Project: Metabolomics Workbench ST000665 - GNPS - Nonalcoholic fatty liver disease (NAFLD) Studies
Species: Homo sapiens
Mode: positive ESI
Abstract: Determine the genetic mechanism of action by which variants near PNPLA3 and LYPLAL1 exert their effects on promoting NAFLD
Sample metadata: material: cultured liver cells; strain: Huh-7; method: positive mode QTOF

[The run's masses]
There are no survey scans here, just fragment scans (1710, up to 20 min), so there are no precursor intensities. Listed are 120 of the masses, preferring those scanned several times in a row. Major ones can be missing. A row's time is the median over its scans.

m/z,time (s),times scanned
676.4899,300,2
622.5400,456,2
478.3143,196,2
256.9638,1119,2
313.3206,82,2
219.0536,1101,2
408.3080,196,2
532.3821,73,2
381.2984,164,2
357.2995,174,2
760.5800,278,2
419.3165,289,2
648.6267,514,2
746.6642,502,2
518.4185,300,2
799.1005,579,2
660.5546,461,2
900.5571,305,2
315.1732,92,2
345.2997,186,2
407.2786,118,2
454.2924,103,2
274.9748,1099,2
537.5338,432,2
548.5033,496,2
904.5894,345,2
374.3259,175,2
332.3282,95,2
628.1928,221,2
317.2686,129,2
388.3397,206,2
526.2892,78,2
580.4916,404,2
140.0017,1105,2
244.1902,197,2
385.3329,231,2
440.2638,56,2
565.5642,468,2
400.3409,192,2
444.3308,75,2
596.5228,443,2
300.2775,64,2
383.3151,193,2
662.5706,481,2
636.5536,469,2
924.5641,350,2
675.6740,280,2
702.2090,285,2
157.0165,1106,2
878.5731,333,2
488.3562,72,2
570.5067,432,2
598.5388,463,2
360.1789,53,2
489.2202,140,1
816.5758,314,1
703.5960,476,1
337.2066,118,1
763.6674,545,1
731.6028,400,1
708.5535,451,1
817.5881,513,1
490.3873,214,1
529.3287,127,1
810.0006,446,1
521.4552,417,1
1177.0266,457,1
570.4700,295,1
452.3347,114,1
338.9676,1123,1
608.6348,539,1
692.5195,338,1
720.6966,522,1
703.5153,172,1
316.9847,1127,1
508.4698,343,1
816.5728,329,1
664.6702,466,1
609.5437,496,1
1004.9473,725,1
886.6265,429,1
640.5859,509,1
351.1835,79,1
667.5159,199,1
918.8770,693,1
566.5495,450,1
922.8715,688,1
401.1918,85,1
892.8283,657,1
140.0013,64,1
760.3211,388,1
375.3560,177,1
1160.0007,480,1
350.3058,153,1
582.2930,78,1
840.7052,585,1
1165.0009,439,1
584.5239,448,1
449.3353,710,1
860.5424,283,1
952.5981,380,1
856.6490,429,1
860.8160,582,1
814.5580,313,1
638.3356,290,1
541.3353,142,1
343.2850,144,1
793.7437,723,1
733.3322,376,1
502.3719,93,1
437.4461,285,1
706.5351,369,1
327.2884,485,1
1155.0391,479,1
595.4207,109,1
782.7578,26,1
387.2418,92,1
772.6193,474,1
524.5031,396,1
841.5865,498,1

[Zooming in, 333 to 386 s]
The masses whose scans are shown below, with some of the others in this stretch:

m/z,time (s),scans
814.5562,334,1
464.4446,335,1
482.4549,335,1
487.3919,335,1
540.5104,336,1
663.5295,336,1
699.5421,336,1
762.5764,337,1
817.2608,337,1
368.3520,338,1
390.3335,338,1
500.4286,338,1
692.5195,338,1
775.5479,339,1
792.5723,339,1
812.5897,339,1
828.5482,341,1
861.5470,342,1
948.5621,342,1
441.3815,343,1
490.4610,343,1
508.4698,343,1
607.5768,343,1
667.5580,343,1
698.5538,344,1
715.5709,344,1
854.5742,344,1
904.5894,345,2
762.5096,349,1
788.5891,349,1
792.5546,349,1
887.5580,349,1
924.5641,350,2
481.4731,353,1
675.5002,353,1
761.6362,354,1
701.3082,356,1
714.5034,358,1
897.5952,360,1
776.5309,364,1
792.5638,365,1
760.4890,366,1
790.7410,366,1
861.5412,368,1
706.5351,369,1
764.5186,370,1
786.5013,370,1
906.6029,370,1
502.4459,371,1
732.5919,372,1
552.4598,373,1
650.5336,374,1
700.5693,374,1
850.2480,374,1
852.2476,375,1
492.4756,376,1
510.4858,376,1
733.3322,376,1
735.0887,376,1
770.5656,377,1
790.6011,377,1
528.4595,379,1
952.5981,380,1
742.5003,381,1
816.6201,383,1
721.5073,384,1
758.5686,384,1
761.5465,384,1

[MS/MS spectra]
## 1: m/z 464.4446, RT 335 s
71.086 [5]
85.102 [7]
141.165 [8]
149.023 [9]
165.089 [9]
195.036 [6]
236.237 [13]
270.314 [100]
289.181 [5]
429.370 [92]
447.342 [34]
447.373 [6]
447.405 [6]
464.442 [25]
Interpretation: Ion formula probably C30H58NO2+. This ion alone may not settle the call.

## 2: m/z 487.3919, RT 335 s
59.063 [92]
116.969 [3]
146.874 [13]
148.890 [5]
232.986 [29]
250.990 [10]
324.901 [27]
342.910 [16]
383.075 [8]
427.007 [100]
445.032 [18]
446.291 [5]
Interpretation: Ion formula probably C27H55N2O3S+. This ion alone may not settle the call.

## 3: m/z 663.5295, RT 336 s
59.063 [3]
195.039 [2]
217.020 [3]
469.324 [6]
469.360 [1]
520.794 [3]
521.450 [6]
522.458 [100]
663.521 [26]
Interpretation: Ion formula probably C39H71N2O6+. This ion alone may not settle the call.

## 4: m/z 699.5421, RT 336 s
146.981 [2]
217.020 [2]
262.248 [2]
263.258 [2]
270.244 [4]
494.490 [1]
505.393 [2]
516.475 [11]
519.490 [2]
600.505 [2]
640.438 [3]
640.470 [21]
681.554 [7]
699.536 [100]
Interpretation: Likely formula C37H77N2O6P ([M+Na]+, ion C37H77N2NaO6P+).
Peak assignments: 270.244 C16H32NO2+ | 494.490 C32H64NO2+ | 600.505 C33H72NNaO4P+ | 640.470 C34H68NNaO6P+ | 699.536 precursor

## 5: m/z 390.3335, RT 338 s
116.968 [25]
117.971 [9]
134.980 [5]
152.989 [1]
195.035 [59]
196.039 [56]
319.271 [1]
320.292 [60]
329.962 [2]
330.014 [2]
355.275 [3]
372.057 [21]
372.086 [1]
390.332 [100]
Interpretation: Ion formula C23H45NNaO2+; adduct and structure open. This ion alone may not settle the call.

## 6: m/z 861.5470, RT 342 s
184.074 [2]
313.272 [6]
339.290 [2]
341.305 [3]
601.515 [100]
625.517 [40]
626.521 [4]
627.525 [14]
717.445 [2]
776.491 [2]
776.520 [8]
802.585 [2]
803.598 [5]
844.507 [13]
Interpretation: Likely formula C45H81O13P ([M+H]+, ion C45H82O13P+).
Peak assignments: 313.272 C19H37O3+

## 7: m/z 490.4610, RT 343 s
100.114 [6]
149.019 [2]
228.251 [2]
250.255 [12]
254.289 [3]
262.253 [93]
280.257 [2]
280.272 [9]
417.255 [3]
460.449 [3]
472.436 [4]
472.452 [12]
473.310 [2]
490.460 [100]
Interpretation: Likely formula C32H61NO3 ([M+H-H2O]+, ion C32H60NO2+).
Peak assignments: 250.255 C17H32N+ | 262.253 C18H32N+ | 472.452 C32H58NO+ | 490.460 precursor

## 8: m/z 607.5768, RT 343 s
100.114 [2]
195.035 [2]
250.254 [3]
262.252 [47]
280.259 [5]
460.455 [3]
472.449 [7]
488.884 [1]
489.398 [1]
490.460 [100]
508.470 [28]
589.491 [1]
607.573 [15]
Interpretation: Likely the lipid Cer 38:3;O2 (C38H71NO3, [M+NH4]+).
Peak assignments: 262.252 C18H32N+ | 490.460 C32H60NO2+ | 508.470 C32H62NO3+ | 607.573 precursor

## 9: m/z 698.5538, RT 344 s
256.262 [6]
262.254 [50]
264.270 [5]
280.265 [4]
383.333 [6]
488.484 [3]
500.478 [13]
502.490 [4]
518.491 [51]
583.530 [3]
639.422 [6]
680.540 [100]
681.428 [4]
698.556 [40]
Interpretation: Ion formula C40H76NO8+; adduct and structure open.
Peak assignments: 256.262 C16H34NO+ | 262.254 C18H32N+ | 264.270 C18H34N+ | 280.265 C18H34NO+ | 383.333 C27H43O+ | 518.491 C34H64NO2+ | 698.556 precursor

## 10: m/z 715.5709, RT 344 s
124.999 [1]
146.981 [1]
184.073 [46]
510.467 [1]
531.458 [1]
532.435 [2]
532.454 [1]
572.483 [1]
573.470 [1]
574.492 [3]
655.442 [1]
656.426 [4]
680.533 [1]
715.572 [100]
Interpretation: Level 3: SM 35:2;O2 | C40H79N2O6P | [M+H]+.
Peak assignments: 184.073 C5H15NO4P+ | 715.572 precursor

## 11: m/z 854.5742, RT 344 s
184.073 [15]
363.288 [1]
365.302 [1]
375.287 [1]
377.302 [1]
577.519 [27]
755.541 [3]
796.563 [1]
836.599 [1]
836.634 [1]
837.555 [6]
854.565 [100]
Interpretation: Level 4: C43H85NO13P+.
Peak assignments: 184.073 C5H15NO4P+ | 577.519 C37H69O4+ | 755.541 C39H80O11P+

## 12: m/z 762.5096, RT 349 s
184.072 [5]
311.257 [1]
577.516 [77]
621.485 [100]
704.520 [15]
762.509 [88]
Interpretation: Ion formula probably C43H73NO8P+. This scan alone may not settle the call.

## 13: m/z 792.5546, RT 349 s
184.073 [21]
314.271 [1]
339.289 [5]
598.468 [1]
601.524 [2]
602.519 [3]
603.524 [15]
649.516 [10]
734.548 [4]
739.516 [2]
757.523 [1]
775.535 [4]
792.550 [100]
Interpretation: Ion formula probably C45H79NO8P+.
Peak assignments: 184.073 C5H15NO4P+ | 339.289 C21H39O3+ | 734.548 C43H77NO6P+ | 792.550 precursor

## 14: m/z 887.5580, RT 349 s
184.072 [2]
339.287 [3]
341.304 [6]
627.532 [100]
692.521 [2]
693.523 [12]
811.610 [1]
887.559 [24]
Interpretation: Tentatively the lipid PI 38:4 (C47H83O13P, [M+H]+).
Peak assignments: 341.304 C21H41O3+ | 627.532 C41H71O4+ | 693.523 C41H74O6P+ | 887.559 precursor

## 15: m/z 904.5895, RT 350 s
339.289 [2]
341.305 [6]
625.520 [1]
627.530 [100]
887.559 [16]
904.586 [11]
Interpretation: Comes out with scan 14, and the two masses fit one molecule, C47H83O13P, as [M+H]+ there and [M+NH4]+ here. Level 3: PI 38:4 | C47H83O13P | [M+NH4]+. Sum composition; the individual chains are not resolved.
Peak assignments: 341.305 C21H41O3+ | 887.559 C47H84O13P+ | 904.586 precursor

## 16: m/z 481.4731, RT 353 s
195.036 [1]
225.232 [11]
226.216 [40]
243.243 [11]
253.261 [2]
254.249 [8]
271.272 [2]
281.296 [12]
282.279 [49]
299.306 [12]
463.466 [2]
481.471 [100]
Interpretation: Likely formula C30H60N2O2 ([M+H]+, ion C30H61N2O2+).
Peak assignments: 225.232 C14H29N2+ | 226.216 C14H28NO+ | 243.243 C14H31N2O+ | 254.249 C16H32NO+ | 281.296 C18H37N2+ | 282.279 C18H36NO+ | 299.306 C18H39N2O+ | 481.471 precursor
Possible structures for C30H60N2O2 [M+H]+ (probability): CCCCCCCCCCCCCCCC(=O)NCCNC(=O)CCCCCCCCCCC (in silico), p=0.18 | none of these, p=0.82

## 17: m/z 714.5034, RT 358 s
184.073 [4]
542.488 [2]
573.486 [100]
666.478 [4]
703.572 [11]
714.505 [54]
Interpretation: Lipid: PE 34:3 (C39H72NO8P, [M+H]+).
Peak assignments: 573.486 C37H65O4+ | 714.505 precursor

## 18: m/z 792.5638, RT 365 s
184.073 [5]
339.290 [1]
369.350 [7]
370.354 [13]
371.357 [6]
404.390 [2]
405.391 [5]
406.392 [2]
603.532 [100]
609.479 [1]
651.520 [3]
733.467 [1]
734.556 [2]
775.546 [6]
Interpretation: Likely formula C42H79O10P ([M+NH4]+, ion C42H83NO10P+).
Peak assignments: 184.073 C5H15NO4P+ | 369.350 C27H45+ | 603.532 C39H71O4+ | 775.546 C42H80O10P+

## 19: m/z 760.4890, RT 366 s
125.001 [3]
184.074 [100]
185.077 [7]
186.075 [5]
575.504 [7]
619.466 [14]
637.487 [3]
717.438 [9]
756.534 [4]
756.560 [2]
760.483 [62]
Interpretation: Ion formula C41H72NNaO8P+; adduct and structure open.

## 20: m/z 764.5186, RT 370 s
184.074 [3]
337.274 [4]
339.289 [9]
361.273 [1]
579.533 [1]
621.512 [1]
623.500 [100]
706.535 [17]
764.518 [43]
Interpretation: Lipid: PE 38:6 (C43H74NO8P, [M+H]+).
Peak assignments: 337.274 C21H37O3+ | 339.289 C21H39O3+ | 764.518 precursor

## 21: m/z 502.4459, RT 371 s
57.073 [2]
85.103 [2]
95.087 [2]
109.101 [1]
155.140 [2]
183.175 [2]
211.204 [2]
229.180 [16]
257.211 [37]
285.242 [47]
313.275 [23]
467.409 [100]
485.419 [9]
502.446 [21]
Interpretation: Fragments are those of a diacylglycerol. Mass fits DG 26:0, C29H56O5, as [M+NH4]+.
Peak assignments: 229.180 C13H25O3+ | 257.211 C15H29O3+ | 285.242 C17H33O3+ | 313.275 C19H37O3+ | 467.409 C29H55O4+ | 485.419 C29H57O5+ | 502.446 precursor

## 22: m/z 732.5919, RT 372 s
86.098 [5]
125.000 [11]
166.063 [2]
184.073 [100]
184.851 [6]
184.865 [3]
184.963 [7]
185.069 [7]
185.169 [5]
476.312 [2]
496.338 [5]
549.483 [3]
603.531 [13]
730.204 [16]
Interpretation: Candidate ion formulas, none certain: C41H83NO7P+ 0.18.

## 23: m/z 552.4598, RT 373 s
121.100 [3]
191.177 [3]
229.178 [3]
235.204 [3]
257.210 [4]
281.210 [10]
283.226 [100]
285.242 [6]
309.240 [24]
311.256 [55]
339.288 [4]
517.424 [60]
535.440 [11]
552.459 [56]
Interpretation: Lipid: DG 30:3 (C33H58O5, [M+NH4]+). Sum composition; the individual chains are not resolved.
Peak assignments: 257.210 C15H29O3+ | 281.210 C17H29O3+ | 283.226 C17H31O3+ | 285.242 C17H33O3+ | 309.240 C19H33O3+ | 311.256 C19H35O3+ | 517.424 C33H57O4+ | 552.459 precursor

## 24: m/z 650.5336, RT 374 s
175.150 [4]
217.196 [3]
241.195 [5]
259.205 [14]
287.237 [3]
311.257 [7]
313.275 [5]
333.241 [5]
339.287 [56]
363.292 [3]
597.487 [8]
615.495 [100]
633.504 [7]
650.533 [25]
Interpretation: Likely formula C39H68O6 ([M+NH4]+, ion C39H72NO6+).
Peak assignments: 241.195 C18H25+ | 259.205 C18H27O+ | 311.257 C19H35O3+ | 313.275 C19H37O3+ | 333.241 C21H33O3+ | 339.287 C21H39O3+ | 597.487 C39H65O4+ | 615.495 C39H67O5+ | 633.504 C39H69O6+ | 650.533 precursor

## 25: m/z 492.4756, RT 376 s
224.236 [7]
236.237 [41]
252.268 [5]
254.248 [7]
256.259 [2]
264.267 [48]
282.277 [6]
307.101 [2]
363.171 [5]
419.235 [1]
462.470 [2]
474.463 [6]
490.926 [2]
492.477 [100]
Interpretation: Ion formula C32H62NO2+; adduct and structure open. Class: Sphingolipids.
Peak assignments: 224.236 C15H30N+ | 236.237 C16H30N+ | 252.268 C17H34N+ | 254.248 C16H32NO+ | 264.267 C18H34N+ | 282.277 C18H36NO+ | 492.477 precursor

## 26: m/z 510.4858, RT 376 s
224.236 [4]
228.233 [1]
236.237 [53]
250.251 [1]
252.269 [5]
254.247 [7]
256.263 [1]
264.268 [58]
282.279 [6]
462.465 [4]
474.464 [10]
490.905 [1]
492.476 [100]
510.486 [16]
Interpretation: [M+H]+ of Cer 32:1;O2, C32H63NO3 (rule-based lipid annotation). Only the total of carbons and double bonds is known.
Peak assignments: 224.236 C15H30N+ | 236.237 C16H30N+ | 252.269 C17H34N+ | 254.247 C16H32NO+ | 264.268 C18H34N+ | 282.279 C18H36NO+ | 474.464 C32H60NO+ | 492.476 C32H62NO2+ | 510.486 precursor

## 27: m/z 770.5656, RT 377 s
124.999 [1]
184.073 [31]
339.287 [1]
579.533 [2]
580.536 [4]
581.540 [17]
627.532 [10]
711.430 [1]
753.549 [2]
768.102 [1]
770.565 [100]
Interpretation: The ion is best explained as C43H81NO8P+.
Peak assignments: 184.073 C5H15NO4P+ | 579.533 C37H71O4+ | 627.532 C41H71O4+ | 770.565 precursor

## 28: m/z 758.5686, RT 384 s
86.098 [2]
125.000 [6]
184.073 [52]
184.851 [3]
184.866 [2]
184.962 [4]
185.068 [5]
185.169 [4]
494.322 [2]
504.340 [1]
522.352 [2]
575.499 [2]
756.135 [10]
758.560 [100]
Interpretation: Lipid: PC 34:2 (C42H80NO8P, [M+H]+).
Peak assignments: 125.000 C2H6O4P+ | 184.073 C5H15NO4P+ | 522.352 C26H53NO7P+

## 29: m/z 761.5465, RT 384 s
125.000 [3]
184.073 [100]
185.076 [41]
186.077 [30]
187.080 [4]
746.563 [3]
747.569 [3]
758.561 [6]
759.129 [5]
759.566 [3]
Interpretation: Ion formula probably C40H78N2O9P+.
Peak assignments: 184.073 C5H15NO4P+

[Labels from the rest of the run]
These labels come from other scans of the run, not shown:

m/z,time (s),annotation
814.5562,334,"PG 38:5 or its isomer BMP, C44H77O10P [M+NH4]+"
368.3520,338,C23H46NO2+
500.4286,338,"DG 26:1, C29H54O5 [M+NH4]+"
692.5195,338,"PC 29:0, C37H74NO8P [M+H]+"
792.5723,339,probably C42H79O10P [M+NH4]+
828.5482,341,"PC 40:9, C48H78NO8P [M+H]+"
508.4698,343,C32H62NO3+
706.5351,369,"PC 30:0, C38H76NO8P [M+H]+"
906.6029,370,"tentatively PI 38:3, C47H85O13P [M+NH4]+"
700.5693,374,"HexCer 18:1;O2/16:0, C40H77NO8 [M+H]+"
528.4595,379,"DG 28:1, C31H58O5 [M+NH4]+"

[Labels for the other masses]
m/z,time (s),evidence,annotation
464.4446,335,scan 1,tentatively C30H58NO2+
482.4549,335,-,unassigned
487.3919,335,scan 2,tentatively C27H55N2O3S+
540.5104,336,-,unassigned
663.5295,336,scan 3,tentatively C39H71N2O6+
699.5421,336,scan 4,probably C37H77N2O6P [M+Na]+
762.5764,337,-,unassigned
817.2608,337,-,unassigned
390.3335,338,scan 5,probably C23H45NNaO2+
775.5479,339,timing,probably [M+H]+ of the molecule that gives 792.5723 (C42H79O10P)
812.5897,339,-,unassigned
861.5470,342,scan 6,probably C45H81O13P [M+H]+
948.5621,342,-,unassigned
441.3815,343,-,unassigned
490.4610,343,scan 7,probably C32H61NO3 [M+H-H2O]+
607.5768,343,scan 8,"likely Cer 38:3;O2, C38H71NO3 [M+NH4]+"
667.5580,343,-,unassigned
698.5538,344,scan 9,C40H76NO8+
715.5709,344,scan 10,"SM 35:2;O2, C40H79N2O6P [M+H]+"
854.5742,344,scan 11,C43H85NO13P+
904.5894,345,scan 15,"PI 38:4, C47H83O13P [M+NH4]+"
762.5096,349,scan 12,tentatively C43H73NO8P+
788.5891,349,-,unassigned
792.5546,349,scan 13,tentatively C45H79NO8P+
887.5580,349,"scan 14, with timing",probably [M+H]+ of the molecule that gives 904.5894 (PI 38:4)
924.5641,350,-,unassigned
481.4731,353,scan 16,probably C30H60N2O2 [M+H]+
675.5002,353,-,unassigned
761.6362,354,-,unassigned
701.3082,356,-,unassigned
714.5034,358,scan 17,"PE 34:3, C39H72NO8P [M+H]+"
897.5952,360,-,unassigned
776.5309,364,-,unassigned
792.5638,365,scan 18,probably C42H79O10P [M+NH4]+
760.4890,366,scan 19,C41H72NNaO8P+
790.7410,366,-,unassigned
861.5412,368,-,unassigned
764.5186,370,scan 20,"PE 38:6, C43H74NO8P [M+H]+"
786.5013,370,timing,probably [M+Na]+ of the molecule that gives 764.5186 (PE 38:6)
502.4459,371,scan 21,"DG 26:0, C29H56O5 [M+NH4]+"
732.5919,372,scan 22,unassigned
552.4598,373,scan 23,"DG 30:3, C33H58O5 [M+NH4]+"
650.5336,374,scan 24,probably C39H68O6 [M+NH4]+
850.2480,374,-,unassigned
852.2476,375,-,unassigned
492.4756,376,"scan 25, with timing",probably [M+H-H2O]+ of the molecule that gives 510.4858 (Cer 32:1;O2)
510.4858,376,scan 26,"Cer 32:1;O2, C32H63NO3 [M+H]+"
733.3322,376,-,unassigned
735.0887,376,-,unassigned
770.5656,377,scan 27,C43H81NO8P+
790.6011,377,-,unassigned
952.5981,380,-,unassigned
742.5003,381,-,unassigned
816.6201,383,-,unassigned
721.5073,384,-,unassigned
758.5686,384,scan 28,"PC 34:2, C42H80NO8P [M+H]+"
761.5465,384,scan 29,tentatively C40H78N2O9P+

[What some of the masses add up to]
- At 339 s, 2 masses probably come from one molecule, C42H79O10P: 792.5723 [M+NH4]+ and 775.5479 [M+H]+.
- At 345 s, 2 masses probably come from one molecule, PI 38:4 (C47H83O13P): 904.5894 [M+NH4]+ and 887.5580 [M+H]+.
- At 370 s, 2 masses probably come from one molecule, PE 38:6 (C43H74NO8P): 764.5186 [M+H]+ and 786.5013 [M+Na]+.
- At 376 s, 2 masses probably come from one molecule, Cer 32:1;O2 (C32H63NO3): 510.4858 [M+H]+ and 492.4756 [M+H-H2O]+.